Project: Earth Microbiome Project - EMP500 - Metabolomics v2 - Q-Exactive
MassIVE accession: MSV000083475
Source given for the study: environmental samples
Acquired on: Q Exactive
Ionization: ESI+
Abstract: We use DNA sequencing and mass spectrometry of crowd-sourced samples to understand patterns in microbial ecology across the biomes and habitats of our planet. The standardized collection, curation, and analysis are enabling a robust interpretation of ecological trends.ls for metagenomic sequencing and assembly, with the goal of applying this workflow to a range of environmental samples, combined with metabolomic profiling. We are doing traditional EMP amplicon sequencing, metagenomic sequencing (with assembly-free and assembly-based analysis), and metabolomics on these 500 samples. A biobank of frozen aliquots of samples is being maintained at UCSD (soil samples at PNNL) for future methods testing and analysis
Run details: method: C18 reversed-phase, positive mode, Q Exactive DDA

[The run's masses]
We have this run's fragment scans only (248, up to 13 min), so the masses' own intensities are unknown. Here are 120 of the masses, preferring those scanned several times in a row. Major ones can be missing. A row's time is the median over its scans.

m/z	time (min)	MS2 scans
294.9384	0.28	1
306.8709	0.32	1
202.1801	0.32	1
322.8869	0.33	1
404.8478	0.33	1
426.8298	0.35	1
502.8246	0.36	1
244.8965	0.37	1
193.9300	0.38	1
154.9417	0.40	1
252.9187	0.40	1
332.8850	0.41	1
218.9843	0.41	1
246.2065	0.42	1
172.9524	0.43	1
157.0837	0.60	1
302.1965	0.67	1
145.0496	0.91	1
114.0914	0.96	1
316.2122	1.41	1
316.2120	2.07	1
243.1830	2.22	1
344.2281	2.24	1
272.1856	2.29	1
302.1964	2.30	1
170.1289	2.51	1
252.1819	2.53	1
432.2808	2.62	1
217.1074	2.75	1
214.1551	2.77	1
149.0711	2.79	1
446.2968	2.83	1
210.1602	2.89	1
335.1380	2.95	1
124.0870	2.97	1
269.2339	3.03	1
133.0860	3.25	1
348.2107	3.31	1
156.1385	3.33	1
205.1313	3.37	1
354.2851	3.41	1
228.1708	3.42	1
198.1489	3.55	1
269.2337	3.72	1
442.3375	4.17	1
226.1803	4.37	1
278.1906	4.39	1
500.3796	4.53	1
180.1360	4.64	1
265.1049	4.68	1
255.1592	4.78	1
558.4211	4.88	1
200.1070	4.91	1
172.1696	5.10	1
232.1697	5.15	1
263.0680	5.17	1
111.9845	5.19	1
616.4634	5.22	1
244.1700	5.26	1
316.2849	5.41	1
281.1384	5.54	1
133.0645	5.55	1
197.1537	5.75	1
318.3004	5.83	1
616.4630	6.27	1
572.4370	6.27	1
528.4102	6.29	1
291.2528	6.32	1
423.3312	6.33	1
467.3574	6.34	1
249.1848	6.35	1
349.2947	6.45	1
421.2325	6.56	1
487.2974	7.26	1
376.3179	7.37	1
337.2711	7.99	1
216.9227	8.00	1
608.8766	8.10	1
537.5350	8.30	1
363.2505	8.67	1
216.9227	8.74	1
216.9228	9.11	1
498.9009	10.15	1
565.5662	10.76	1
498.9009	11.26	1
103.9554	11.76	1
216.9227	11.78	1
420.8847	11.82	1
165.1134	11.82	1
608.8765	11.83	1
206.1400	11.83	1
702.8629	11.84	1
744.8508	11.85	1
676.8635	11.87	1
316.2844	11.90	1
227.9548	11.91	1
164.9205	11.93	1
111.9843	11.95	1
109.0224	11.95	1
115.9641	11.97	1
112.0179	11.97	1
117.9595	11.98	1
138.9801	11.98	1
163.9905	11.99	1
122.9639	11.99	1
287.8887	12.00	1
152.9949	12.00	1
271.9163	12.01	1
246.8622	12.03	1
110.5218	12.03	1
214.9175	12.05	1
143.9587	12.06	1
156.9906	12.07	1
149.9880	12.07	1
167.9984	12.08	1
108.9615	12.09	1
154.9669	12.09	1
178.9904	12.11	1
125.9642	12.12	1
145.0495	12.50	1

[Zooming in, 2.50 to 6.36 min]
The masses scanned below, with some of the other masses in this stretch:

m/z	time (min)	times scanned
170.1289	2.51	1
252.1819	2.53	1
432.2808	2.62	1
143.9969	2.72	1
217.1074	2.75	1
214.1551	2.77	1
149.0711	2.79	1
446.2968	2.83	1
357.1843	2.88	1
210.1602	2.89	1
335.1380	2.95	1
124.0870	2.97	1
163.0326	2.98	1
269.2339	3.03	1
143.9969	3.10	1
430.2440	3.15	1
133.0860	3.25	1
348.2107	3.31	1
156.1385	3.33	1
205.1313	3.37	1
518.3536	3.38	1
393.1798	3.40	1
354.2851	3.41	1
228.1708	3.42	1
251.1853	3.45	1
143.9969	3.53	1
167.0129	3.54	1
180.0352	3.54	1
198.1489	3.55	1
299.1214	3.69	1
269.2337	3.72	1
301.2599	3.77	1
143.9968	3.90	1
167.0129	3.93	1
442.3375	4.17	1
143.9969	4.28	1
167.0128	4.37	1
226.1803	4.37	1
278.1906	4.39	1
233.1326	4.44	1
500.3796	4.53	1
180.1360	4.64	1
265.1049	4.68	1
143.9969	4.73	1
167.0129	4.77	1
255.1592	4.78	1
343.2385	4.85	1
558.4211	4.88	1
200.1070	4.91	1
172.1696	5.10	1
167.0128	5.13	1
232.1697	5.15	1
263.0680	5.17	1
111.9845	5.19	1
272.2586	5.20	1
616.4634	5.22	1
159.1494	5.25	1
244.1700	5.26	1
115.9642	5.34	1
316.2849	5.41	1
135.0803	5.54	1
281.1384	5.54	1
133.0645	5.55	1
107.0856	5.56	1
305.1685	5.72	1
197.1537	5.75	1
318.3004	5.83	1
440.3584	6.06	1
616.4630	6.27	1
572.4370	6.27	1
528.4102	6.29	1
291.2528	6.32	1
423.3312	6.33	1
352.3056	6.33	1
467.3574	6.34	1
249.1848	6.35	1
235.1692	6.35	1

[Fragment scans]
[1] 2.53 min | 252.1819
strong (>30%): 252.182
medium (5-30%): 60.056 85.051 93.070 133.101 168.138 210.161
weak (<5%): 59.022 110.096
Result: Tentative composition C12H22N5O+. Another ion of the same compound would help confirm this. Estimated probability 0.82.
Peak formulas, by exact mass: 252.182: C12H22N5O+ (precursor); 210.161: C11H20N3O+ loss of CH2N2; 168.138: C10H18NO+ loss of C2H4N4; 110.096: C7H12N+ loss of C5H10N4O; 93.070: C7H9+ loss of C5H13N5O

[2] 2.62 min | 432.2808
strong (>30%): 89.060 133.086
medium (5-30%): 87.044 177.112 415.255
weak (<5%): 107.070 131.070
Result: Likely Nonaethylene glycol, OCCOCCOCCOCCOCCOCCOCCOCCOCCO (C18H38O10, [M+NH4]+). Estimated probability 0.88. Likely class: Organooxygen compounds.
Possible structures for C18H38O10 [M+NH4]+ (probability): Nonaethylene glycol, OCCOCCOCCOCCOCCOCCOCCOCCOCCO (0.88); none of these (0.12)
Peak formulas, by exact mass: 177.112: C8H17O4+ from *CCOCCOCCOCCO; 133.086: C6H13O3+ from *CCOCCOCCO; 89.060: C4H9O2+ from *CCOCCO; 87.044: C4H7O2+

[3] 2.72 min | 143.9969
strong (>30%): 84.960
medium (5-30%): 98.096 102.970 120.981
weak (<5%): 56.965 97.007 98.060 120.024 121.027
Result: Probably not a sample metabolite as such: calcium adduct ion, CaC4H5N2Na+. Estimated probability 0.80.

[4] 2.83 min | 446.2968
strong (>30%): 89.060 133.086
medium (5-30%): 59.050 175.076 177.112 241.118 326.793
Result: Ion C19H44NO10+, likely [M+NH4]+ of C19H40O10; structure open. Estimated probability 0.97. Likely class: Organooxygen compounds.
Peak formulas, by exact mass: 177.112: C8H17O4+; 175.076: C11H11O2+; 133.086: C6H13O3+; 89.060: C4H9O2+; 59.050: C3H7O+

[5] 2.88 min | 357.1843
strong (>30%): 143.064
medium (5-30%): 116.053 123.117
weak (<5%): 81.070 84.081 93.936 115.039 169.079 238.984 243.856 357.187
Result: Tentative composition C17H29N2O4S+. Another ion of the same compound would help confirm this. Estimated probability 0.67.
Peak formulas, by exact mass: 357.187: C17H29N2O4S+ (precursor); 143.064: C6H11N2S+; 123.117: C9H15+; 116.053: C5H10NS+

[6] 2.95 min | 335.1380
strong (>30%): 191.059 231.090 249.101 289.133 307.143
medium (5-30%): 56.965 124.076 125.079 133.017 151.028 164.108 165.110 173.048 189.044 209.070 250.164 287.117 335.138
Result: Reads as metal adduct ion. Estimated probability 0.82.

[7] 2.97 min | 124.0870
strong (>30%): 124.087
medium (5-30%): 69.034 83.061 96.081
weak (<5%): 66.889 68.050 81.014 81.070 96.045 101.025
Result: Composition C6H10N3+; not identified further.

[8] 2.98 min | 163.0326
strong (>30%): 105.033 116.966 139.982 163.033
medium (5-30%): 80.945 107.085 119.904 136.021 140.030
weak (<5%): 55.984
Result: Tentative composition C8H7N2S+. Another ion of the same compound would help confirm this. Much of the strong signal is not assigned to this ion.

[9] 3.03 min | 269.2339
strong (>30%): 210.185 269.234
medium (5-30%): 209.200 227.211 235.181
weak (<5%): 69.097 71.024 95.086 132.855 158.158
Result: Candidate ion formulas, none certain: C14H29N4O+, score 0.62. The first would be C14H28N4O as [M+H]+. If C14H29N4O+: fragment formulas: 227.211 C13H27N2O+, 210.185 C13H24NO+, 209.200 C13H25N2+, 95.086 C7H11+.

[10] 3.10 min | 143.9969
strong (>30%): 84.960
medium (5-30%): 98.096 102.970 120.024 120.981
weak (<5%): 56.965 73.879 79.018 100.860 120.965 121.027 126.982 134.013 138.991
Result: Reads as inorganic or metal-containing ion. Estimated probability 0.80.

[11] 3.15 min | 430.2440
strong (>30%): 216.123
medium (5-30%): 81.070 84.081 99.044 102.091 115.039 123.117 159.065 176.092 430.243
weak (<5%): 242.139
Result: Likely COC(=O)CCC(=O)OCCN1C(C)(C)CC(OC(=O)CCC(=O)OC)CC1(C)C (C21H35NO8, [M+H]+). Estimated probability 0.78. Likely class: Carboxylic acids and derivatives.
Possible structures for C21H35NO8 [M+H]+ (probability): COC(=O)CCC(=O)OCCN1C(C)(C)CC(OC(=O)CCC(=O)OC)CC1(C)C (0.78); none of these (0.22)
Peak formulas, by exact mass: 430.243: C21H36NO8+ (precursor); 242.139: C12H20NO4+ loss of C9H16O4; 216.123: C10H18NO4+; 176.092: C7H14NO4+; 159.065: C7H11O4+ from *CCOC(=O)CCC(=O)OC; 123.117: C9H15+; 115.039: C5H7O3+ from *C(=O)CCC(=O)OC; 102.091: C5H12NO+; 99.044: C5H7O2+; 84.081: C5H10N+ tetrahydropyridinium (piperidine type); 81.070: C6H9+

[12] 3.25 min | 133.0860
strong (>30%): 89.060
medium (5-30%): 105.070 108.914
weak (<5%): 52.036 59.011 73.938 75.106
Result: Small ions: 89.060 C4H9O2+. Possible markers: 89.060 (polyethylene glycol unit). Candidate ion formulas, none certain: C6H13O3+, score 0.21.

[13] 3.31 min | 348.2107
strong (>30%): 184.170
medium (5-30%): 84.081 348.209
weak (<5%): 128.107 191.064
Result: Candidate ion formulas, none certain: C19H30N3OS+, score 0.68. The first would be C19H29N3OS as [M+H]+. If C19H30N3OS+: fragment formulas: 184.170 C11H22NO+, 84.081 C5H10N+.

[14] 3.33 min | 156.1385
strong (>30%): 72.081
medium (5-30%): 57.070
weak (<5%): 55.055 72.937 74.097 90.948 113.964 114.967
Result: Ion C9H18NO+, likely [M+H]+ of C9H17NO; structure open. Estimated probability 0.72.
Peak formulas, by exact mass: 72.081: C4H10N+ loss of C5H8O; 57.070: C4H9+ loss of C5H9NO

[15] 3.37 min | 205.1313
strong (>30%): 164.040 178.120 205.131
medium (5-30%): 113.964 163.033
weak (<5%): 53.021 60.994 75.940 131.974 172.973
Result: Tentative composition C10H18N2NaO+.

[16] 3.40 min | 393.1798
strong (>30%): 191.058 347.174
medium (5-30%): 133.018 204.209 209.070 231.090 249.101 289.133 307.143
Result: Neutral losses: CH2O2 to 347.174. Candidate ion formulas, none certain: C15H29N4O6S+, score 0.41.

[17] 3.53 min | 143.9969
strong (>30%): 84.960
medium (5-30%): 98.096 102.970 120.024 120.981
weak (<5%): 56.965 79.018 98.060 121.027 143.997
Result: Reads as inorganic or metal-containing ion. Estimated probability 0.80.

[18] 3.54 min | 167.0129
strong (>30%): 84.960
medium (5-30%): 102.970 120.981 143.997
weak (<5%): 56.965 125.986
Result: Reads as inorganic or metal-containing ion. Estimated probability 0.80.

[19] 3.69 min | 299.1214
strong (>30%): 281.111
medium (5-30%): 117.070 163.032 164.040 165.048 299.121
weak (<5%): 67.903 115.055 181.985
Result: [M+H]+ of C17H18N2OS; best candidate, uncertain: Cc1ccc2nc(SCC(C)(O)c3ccccc3)[nH]c2c1. Estimated probability 0.62. Likely class: Benzimidazoles.
Possible structures for C17H18N2OS [M+H]+ (probability): Cc1ccc2nc(SCC(C)(O)c3ccccc3)[nH]c2c1 (0.62); none of these (0.38)
Peak formulas, by exact mass: 299.121: C17H19N2OS+ (precursor); 281.111: C17H17N2S+ loss of H2O; 165.048: C8H9N2S+ loss of C9H10O; 164.040: C8H8N2S+•; 163.032: C8H7N2S+ loss of C9H12O; 117.070: C9H9+ loss of C8H10N2OS

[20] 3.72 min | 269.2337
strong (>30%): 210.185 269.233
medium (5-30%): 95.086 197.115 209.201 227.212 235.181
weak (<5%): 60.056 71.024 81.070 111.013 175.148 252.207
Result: Precursor ion composition C14H29N4O+; no structure assigned.
Peak formulas, by exact mass: 269.233: C14H29N4O+ (precursor); 227.212: C13H27N2O+ loss of CH2N2; 210.185: C13H24NO+ loss of CH5N3; 209.201: C13H25N2+ loss of CH4N2O; 95.086: C7H11+ loss of C7H18N4O; 81.070: C6H9+ loss of C8H20N4O

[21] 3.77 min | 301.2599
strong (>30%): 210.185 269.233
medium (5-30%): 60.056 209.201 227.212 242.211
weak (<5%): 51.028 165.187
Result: Neutral losses: CH4O to 269.233. Candidate ion formulas, none certain: C15H33N4O2+, score 0.69. The first would be C15H32N4O2 as [M+H]+. If C15H33N4O2+: fragment formulas: 269.233 C14H29N4O+, 242.211 C14H28NO2+, 227.212 C13H27N2O+, 210.185 C13H24NO+, 209.201 C13H25N2+.

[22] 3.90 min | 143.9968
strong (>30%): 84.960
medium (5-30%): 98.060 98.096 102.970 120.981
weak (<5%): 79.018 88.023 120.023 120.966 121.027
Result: Probably not a sample metabolite as such: calcium adduct ion, CaC3H6NO3+. Estimated probability 0.58.

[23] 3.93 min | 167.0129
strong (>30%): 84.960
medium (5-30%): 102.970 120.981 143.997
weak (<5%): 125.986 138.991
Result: Reads as inorganic or metal-containing ion. Estimated probability 0.80.

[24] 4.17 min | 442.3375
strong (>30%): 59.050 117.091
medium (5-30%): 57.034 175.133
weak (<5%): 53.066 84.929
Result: Likely PPG (7), CC(O)COC(C)COC(C)COC(C)COC(C)COC(C)COC(C)CO (C21H44O8, [M+NH4]+). Estimated probability 0.85. Likely class: Organooxygen compounds.
Possible structures for C21H44O8 [M+NH4]+ (probability): PPG (7), CC(O)COC(C)COC(C)COC(C)COC(C)COC(C)COC(C)CO (0.85); CC(O)COCC(C)OCC(C)OCC(C)OCC(C)OCC(C)OCC(C)O (0.03); none of these (0.12)
Peak formulas, by exact mass: 175.133: C9H19O3+; 117.091: C6H13O2+; 59.050: C3H7O+; 57.034: C3H5O+

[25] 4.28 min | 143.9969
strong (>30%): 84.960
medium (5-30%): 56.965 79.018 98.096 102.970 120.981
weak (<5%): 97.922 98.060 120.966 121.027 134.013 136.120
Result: Probably not a sample metabolite as such: calcium adduct ion, CaC3H6NO3+. Estimated probability 0.58.

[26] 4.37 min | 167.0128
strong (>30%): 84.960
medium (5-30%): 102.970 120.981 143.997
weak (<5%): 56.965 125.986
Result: Reads as inorganic or metal-containing ion. Estimated probability 0.80.

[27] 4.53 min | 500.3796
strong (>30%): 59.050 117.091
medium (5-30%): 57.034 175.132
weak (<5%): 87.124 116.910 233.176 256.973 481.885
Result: Likely PPG (8), CC(O)COC(C)COC(C)COC(C)COC(C)COC(C)COC(C)COC(C)CO (C24H50O9, [M+NH4]+). Estimated probability 0.72. Likely class: Organooxygen compounds.
Possible structures for C24H50O9 [M+NH4]+ (probability): PPG (8), CC(O)COC(C)COC(C)COC(C)COC(C)COC(C)COC(C)COC(C)CO (0.72); CC(O)COC(C)COC(C)COC(C)COCC(C)OCC(C)OCC(C)OCC(C)O (0.06); none of these (0.22)
Peak formulas, by exact mass: 175.132: C9H19O3+; 117.091: C6H13O2+; 59.050: C3H7O+; 57.034: C3H5O+

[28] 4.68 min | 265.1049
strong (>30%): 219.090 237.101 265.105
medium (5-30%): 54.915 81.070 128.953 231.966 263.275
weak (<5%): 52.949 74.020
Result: Tentative composition C12H18NaO5+. This scan alone may not settle the call. Much of the strong signal is not assigned to this ion.

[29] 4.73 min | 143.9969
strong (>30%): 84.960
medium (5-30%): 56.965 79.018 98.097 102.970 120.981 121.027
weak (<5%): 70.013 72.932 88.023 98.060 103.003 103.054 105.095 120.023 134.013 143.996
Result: Probably not a sample metabolite as such: calcium adduct ion, CaC3H6NO3+. Estimated probability 0.58.

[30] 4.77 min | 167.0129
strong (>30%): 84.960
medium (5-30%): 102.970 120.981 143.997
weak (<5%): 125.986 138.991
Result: Reads as inorganic or metal-containing ion. Estimated probability 0.80.

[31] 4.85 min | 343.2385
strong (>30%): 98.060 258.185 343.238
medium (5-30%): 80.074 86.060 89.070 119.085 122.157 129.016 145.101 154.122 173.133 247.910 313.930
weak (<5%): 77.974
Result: Tentative composition C21H31N2O2+. This scan alone may not settle the call. Estimated probability 0.77.
Peak formulas, by exact mass: 343.238: C21H31N2O2+ (precursor); 258.185: C17H24NO+ loss of C4H7NO; 173.133: C13H17+ loss of C8H14N2O2; 154.122: C9H16NO+ loss of C12H15NO; 145.101: C11H13+ loss of C10H18N2O2; 119.085: C9H11+; 98.060: C5H8NO+; 89.070: C3H9N2O+; 86.060: C4H8NO+

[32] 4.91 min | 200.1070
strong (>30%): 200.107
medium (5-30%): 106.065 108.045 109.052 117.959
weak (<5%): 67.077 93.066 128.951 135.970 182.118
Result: Ion C13H14NO+, likely [M+H]+ of C13H13NO; structure open. This scan alone may not settle the call. Estimated probability 0.78.
Peak formulas, by exact mass: 200.107: C13H14NO+ (precursor); 109.052: C6H7NO+•; 108.045: C6H6NO+ loss of C7H8; 106.065: C7H8N+ loss of C6H6O

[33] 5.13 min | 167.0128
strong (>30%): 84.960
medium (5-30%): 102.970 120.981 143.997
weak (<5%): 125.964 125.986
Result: Reads as inorganic or metal-containing ion. Estimated probability 0.80.

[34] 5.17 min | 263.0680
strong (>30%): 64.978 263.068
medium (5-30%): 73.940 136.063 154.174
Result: Tentative composition C15H12NaO3+. Another ion of the same compound would help confirm this.

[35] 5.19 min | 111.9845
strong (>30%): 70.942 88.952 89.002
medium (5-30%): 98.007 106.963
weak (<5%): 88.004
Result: Reads as inorganic or metal-containing ion. Estimated probability 0.80.

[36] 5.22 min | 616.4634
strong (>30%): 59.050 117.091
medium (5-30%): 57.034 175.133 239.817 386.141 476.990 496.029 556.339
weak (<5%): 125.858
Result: Likely PPG (10), CC(O)COC(C)COC(C)COC(C)COC(C)COC(C)COC(C)COC(C)COC(C)COC(C)CO (C30H62O11, [M+NH4]+). Estimated probability 0.80. Likely class: Organooxygen compounds.
Possible structures for C30H62O11 [M+NH4]+ (probability): PPG (10), CC(O)COC(C)COC(C)COC(C)COC(C)COC(C)COC(C)COC(C)COC(C)COC(C)CO (0.80); CC(O)COC(C)COC(C)COC(C)COC(C)COCC(C)OCC(C)OCC(C)OCC(C)OCC(C)O (0.06); none of these (0.14)
Peak formulas, by exact mass: 175.133: C9H19O3+; 117.091: C6H13O2+; 59.050: C3H7O+; 57.034: C3H5O+

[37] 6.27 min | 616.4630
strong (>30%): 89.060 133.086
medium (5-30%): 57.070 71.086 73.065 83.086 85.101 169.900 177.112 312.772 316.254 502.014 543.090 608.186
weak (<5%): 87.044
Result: Ion C30H66NO11+, likely [M+NH4]+ of C30H62O11; structure open. Estimated probability 0.97. Likely class: Organooxygen compounds.
Possible structures for C30H62O11 [M+NH4]+ (probability): CCCCCCCCCCOCCOCCOCCOCCOCCOCCOCCOCCOCCOCCO (0.46); none of these (0.54)
Peak formulas, by exact mass: 177.112: C8H17O4+; 133.086: C6H13O3+; 89.060: C4H9O2+; 87.044: C4H7O2+; 85.101: C6H13+; 83.086: C6H11+; 73.065: C4H9O+; 71.086: C5H11+; 57.070: C4H9+

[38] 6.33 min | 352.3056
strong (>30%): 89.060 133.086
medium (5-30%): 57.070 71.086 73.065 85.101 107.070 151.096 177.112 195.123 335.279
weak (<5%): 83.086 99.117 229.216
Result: Ion C18H42NO5+, likely [M+NH4]+ of C18H38O5; structure open. Estimated probability 0.97. Likely class: Organooxygen compounds.
Possible structures for C18H38O5 [M+NH4]+ (probability): 2-[2-[2-(2-decoxyethoxy)ethoxy]ethoxy]ethanol, CCCCCCCCCCOCCOCCOCCOCCO (0.37); 2-[2-[2-[2-(8-methylnonoxy)ethoxy]ethoxy]ethoxy]ethanol, CC(C)CCCCCCCOCCOCCOCCOCCO (0.05); none of these (0.58)
Peak formulas, by exact mass: 335.279: C18H39O5+ loss of NH3; 195.123: C8H19O5+ loss of C10H23N; 151.096: C6H15O4+; 107.070: C4H11O3+; 85.101: C6H13+; 73.065: C4H9O+; 71.086: C5H11+; 57.070: C4H9+

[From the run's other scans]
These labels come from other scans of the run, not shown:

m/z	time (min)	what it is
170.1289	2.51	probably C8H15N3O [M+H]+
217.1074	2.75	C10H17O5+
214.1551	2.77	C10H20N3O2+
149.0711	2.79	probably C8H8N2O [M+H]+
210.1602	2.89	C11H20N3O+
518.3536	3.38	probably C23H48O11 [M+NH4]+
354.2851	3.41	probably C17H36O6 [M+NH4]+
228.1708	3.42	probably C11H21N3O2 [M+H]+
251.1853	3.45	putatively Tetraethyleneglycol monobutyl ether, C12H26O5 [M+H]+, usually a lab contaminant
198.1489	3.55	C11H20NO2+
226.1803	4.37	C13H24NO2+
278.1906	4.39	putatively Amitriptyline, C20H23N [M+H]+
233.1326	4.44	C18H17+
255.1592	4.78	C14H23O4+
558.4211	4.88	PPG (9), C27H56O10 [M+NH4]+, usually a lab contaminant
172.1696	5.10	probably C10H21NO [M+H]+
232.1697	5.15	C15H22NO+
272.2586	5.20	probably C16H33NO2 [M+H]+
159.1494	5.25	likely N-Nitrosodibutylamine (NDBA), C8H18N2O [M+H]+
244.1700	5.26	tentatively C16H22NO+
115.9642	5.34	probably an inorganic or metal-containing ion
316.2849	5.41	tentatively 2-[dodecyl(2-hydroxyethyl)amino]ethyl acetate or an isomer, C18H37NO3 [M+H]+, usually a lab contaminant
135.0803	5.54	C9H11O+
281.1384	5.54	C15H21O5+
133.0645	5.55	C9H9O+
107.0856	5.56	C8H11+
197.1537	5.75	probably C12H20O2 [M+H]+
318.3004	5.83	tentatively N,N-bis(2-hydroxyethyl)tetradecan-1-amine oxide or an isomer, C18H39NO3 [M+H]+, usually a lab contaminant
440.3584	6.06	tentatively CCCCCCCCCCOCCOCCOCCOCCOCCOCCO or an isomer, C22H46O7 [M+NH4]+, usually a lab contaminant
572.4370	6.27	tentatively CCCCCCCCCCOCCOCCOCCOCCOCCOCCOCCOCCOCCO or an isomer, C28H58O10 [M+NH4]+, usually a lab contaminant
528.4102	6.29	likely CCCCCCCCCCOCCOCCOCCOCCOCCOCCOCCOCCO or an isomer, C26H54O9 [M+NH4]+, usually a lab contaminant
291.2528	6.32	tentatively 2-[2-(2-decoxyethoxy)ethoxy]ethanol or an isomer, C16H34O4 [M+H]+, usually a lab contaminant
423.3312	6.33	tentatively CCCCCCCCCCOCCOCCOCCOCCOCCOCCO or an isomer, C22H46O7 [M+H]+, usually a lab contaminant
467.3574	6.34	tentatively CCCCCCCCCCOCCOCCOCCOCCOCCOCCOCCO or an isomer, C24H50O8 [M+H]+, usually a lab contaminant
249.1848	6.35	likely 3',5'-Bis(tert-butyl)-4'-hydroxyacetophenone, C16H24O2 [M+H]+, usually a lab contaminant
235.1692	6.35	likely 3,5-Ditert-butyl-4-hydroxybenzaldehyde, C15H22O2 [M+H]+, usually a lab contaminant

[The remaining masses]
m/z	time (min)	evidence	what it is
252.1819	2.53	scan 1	tentatively C12H22N5O+
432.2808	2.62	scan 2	likely Nonaethylene glycol, C18H38O10 [M+NH4]+, usually a lab contaminant
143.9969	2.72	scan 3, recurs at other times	probably a calcium adduct ion (perhaps background, or a peak's tail)
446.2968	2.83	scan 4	probably C19H40O10 [M+NH4]+
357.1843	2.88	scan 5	tentatively C17H29N2O4S+
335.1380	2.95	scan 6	probably a metal adduct ion
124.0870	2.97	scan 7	probably C6H10N3+
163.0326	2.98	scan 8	tentatively C8H7N2S+ (the spectrum may be mixed)
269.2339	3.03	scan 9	no label
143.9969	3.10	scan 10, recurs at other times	probably an inorganic or metal-containing ion (perhaps background, or a peak's tail)
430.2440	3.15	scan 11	likely COC(=O)CCC(=O)OCCN1C(C)(C)CC(OC(=O)CCC(=O)OC)CC1(C)C, C21H35NO8 [M+H]+, usually a lab contaminant
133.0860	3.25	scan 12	no label
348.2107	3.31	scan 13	no label
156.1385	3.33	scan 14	probably C9H17NO [M+H]+
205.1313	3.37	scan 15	tentatively C10H18N2NaO+
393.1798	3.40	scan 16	no label
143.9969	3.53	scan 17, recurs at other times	probably an inorganic or metal-containing ion (perhaps background, or a peak's tail)
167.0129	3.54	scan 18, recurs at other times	probably an inorganic or metal-containing ion (perhaps background, or a peak's tail)
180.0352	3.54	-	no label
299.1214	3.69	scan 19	tentatively Cc1ccc2nc(SCC(C)(O)c3ccccc3)[nH]c2c1, C17H18N2OS [M+H]+
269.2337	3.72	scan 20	C14H29N4O+
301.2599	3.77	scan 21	no label
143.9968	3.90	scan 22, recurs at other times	probably a calcium adduct ion (perhaps background, or a peak's tail)
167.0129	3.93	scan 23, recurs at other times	probably an inorganic or metal-containing ion (perhaps background, or a peak's tail)
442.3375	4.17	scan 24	likely PPG (7), C21H44O8 [M+NH4]+, usually a lab contaminant
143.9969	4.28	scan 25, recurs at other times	probably a calcium adduct ion (perhaps background, or a peak's tail)
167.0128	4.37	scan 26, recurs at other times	probably an inorganic or metal-containing ion (perhaps background, or a peak's tail)
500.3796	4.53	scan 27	likely PPG (8), C24H50O9 [M+NH4]+, usually a lab contaminant
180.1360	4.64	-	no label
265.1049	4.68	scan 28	tentatively C12H18NaO5+ (the spectrum may be mixed)
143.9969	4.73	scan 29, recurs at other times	probably a calcium adduct ion (perhaps background, or a peak's tail)
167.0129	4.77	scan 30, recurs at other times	probably an inorganic or metal-containing ion (perhaps background, or a peak's tail)
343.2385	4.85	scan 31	tentatively C21H31N2O2+
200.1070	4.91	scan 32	probably C13H13NO [M+H]+
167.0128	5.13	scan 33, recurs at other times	probably an inorganic or metal-containing ion (perhaps background, or a peak's tail)
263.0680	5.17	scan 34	tentatively C15H12NaO3+
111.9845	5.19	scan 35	probably an inorganic or metal-containing ion
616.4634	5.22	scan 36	likely PPG (10), C30H62O11 [M+NH4]+, usually a lab contaminant
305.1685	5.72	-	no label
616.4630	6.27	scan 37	probably C30H62O11 [M+NH4]+
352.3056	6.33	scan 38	probably C18H38O5 [M+NH4]+